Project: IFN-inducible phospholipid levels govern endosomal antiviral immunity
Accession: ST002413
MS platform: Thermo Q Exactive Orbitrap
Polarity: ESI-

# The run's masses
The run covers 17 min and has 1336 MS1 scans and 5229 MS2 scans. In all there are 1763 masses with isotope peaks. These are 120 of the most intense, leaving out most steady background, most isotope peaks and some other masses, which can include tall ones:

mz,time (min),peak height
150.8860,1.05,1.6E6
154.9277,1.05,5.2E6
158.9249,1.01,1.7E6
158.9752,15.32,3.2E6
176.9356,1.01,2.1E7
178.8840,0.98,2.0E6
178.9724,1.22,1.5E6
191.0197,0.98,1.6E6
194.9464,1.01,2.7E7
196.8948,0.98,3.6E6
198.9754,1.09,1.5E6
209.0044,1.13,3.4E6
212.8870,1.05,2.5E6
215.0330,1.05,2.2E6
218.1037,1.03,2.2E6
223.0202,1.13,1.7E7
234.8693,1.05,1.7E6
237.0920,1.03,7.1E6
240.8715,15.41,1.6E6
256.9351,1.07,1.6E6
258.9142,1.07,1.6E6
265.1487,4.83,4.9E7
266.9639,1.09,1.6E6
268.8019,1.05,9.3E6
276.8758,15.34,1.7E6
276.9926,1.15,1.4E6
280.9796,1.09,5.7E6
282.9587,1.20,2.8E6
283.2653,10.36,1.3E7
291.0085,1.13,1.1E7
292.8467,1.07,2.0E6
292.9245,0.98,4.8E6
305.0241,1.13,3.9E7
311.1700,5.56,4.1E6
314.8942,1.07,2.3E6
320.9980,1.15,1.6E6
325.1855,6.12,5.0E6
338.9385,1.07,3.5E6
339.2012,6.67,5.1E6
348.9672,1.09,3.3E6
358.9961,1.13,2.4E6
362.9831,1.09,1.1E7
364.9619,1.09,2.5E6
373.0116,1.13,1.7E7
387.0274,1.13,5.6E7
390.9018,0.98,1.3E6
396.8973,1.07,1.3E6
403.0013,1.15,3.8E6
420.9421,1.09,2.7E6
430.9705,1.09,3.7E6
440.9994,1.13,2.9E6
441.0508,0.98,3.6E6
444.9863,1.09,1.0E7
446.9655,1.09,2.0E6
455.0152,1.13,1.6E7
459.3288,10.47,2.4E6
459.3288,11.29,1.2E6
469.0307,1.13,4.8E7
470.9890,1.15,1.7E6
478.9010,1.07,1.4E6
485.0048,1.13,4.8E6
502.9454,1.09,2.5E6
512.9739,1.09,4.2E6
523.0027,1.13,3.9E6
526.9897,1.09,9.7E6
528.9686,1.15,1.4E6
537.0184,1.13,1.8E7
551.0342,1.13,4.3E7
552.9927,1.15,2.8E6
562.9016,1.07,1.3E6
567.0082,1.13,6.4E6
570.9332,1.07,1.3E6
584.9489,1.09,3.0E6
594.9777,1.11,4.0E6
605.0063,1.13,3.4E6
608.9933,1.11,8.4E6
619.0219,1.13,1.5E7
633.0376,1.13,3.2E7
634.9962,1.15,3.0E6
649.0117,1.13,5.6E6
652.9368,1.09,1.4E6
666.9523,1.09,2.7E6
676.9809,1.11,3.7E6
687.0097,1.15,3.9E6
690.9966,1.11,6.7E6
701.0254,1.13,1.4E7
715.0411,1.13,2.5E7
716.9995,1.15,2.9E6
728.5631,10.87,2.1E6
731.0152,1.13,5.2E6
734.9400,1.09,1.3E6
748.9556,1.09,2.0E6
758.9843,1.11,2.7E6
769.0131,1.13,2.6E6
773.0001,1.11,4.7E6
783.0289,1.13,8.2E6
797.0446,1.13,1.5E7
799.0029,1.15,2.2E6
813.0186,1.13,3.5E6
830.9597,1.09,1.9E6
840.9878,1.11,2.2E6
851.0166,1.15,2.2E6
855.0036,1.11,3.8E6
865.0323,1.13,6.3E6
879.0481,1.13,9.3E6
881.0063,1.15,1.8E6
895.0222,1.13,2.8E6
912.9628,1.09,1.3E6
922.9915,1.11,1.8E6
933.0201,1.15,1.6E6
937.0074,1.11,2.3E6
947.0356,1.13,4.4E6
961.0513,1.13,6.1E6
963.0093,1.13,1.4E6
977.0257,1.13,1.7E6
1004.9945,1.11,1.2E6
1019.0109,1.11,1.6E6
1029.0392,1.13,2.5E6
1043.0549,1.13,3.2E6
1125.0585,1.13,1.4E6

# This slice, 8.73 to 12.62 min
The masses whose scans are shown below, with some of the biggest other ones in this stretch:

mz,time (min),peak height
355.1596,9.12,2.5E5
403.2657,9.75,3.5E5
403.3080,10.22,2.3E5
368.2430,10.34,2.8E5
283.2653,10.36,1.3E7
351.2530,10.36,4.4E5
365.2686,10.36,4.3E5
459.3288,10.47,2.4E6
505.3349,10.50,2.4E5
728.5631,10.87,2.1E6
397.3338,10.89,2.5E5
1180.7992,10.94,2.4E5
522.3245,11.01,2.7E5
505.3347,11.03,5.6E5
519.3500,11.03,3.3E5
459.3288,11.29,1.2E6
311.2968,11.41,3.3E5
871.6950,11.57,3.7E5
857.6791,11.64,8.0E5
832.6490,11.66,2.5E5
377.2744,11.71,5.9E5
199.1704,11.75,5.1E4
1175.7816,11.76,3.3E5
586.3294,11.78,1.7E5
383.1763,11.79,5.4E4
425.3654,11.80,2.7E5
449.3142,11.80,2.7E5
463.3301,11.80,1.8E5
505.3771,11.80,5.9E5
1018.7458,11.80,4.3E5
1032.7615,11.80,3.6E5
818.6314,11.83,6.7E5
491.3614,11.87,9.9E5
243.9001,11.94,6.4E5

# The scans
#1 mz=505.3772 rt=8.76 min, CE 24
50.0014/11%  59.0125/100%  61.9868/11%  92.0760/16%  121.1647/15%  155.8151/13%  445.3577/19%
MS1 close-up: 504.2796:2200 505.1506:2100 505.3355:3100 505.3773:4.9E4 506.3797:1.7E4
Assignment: Losses from the precursor: C2H4O2 to 445.3577. No confident formula. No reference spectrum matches.

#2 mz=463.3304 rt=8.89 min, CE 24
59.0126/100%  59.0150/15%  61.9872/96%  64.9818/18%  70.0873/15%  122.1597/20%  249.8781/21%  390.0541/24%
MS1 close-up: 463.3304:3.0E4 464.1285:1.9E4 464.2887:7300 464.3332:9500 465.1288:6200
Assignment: No confident formula. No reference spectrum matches.

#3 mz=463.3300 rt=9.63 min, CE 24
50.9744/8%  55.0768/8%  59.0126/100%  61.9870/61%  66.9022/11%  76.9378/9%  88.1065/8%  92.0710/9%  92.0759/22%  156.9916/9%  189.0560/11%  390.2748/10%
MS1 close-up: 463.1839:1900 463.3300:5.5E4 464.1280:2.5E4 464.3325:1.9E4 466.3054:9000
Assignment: No confident formula. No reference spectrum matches.

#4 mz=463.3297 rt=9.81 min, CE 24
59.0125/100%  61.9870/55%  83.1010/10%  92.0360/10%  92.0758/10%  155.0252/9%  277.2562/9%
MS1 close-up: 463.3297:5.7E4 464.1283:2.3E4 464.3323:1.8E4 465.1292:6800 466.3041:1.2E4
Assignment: Tentative formulas, best first: C25H43N4O4-, score 0.12. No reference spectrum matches.

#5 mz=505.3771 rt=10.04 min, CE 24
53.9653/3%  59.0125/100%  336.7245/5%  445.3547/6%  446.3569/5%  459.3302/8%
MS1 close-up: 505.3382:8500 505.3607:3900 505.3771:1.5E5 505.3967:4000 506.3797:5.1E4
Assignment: Tentative formulas, best first: C27H53O8-, score 0.46; C31H53O3S-, score 0.10. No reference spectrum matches.

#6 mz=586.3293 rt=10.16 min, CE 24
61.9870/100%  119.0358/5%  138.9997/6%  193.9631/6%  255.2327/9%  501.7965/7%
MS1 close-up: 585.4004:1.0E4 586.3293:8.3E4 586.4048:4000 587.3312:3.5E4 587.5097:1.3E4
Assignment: No confident formula. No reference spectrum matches.

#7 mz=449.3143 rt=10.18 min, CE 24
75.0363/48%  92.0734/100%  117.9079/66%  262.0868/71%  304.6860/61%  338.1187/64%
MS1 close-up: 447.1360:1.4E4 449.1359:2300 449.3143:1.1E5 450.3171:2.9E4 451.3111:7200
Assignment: Tentative composition C23H45O8-. Possibly formed in the source. Much of the strong signal is not assigned to this ion.

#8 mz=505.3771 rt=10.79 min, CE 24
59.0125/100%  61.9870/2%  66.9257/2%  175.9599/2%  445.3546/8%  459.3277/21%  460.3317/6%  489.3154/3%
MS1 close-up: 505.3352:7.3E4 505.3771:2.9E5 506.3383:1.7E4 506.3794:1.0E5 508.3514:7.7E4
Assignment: Tentative formulas, best first: C28H49N4O4-, score 0.17. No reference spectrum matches.

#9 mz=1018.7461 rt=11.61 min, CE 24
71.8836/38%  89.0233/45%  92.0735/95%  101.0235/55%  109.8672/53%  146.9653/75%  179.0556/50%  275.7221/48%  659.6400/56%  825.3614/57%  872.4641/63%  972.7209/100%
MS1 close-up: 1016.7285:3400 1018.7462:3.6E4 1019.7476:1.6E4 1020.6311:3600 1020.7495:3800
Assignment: The ion is C55H104NO15-. This scan alone may not settle the call. Much of the strong signal is not assigned to this ion.

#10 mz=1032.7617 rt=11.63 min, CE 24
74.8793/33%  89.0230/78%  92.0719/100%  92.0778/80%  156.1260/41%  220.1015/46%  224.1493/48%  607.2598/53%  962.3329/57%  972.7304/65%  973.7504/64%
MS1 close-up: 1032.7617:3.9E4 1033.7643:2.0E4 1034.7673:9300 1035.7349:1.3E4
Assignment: A weak lead: Hex2Cer 42:1;O2, C54H103NO13, [M+CH3COO]-.

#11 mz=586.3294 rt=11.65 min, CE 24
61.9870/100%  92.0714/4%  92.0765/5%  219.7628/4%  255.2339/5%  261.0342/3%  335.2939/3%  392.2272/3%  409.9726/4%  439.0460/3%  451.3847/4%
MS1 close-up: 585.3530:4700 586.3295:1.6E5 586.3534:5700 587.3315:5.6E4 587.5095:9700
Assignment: Tentative formulas, best first: C33H49NO6P-, score 0.39; C26H54NO9P2-, score 0.32. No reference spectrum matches.

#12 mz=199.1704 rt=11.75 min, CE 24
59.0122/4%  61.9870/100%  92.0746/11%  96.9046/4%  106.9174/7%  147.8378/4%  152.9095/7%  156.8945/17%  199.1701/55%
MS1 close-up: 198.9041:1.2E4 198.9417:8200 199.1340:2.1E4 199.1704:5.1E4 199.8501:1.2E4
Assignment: Likely inorganic or metal-containing ion. Confidence 0.80. The spectrum may be mixed.

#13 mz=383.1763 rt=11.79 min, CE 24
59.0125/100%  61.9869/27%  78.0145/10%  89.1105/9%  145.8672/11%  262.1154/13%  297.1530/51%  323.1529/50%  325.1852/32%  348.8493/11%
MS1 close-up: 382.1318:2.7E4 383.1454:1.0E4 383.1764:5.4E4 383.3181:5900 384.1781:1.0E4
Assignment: Tentative formulas, best first: C17H27N4O4S-, score 0.11. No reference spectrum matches.

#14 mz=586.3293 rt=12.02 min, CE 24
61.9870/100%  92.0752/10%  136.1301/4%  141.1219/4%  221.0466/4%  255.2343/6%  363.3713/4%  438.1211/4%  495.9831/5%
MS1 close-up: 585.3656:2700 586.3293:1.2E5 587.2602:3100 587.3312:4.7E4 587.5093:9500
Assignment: Tentative formulas, best first: C33H49NO6P-, score 0.23. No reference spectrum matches.

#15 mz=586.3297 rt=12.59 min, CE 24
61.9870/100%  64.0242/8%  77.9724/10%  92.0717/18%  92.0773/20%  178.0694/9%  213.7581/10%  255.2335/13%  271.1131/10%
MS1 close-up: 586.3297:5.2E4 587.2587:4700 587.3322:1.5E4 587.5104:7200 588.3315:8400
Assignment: Tentative formulas, best first: C25H53N3O8PS-, score 0.08. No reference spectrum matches.

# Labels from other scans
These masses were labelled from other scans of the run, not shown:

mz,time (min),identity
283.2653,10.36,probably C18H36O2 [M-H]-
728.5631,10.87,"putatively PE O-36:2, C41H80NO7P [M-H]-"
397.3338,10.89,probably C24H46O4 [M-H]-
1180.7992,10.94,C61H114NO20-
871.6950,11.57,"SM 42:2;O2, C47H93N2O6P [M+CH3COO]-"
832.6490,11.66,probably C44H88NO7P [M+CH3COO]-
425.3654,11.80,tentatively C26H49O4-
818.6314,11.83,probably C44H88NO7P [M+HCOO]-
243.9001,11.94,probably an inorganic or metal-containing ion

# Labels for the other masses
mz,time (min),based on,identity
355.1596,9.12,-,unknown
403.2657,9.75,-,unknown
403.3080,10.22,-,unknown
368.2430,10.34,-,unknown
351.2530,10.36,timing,probably [M-H+HCOONa]- of the molecule that gives 283.2653 (C18H36O2)
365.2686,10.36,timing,probably [M-H+CH3COONa]- of the molecule that gives 283.2653 (C18H36O2)
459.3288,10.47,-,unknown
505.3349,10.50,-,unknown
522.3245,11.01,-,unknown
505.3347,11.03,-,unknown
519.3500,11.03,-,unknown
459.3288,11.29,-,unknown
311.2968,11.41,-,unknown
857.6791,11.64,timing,probably [M+HCOO]- of the molecule that gives 871.6950 (SM 42:2;O2)
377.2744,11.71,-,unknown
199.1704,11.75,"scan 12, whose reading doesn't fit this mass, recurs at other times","unknown (perhaps background, or a peak's tail)"
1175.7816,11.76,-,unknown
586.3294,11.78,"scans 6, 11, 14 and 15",unknown
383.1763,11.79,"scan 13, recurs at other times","unknown (perhaps background, or a peak's tail)"
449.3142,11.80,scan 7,tentatively C23H45O8- (the spectrum may be mixed)
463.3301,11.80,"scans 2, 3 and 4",unknown
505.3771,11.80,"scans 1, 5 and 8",unknown
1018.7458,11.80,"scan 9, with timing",probably [M+HCOO]- of the molecule that gives 1032.7615 (tentatively Hex2Cer 42:1;O2)
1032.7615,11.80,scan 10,"tentatively Hex2Cer 42:1;O2, C54H103NO13 [M+CH3COO]-"
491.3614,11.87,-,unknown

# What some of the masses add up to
- At 10.36 min, 3 masses probably come from one molecule, C18H36O2: 283.2653 [M-H]-, 351.2530 [M-H+HCOONa]- and 365.2686 [M-H+CH3COONa]-.
- At 11.57 min, 2 masses probably come from one molecule, SM 42:2;O2 (C47H93N2O6P): 871.6950 [M+CH3COO]- and 857.6791 [M+HCOO]-.
- At 11.80 min, 2 masses probably come from one molecule, tentatively Hex2Cer 42:1;O2 (C54H103NO13): 1032.7615 [M+CH3COO]- and 1018.7458 [M+HCOO]-.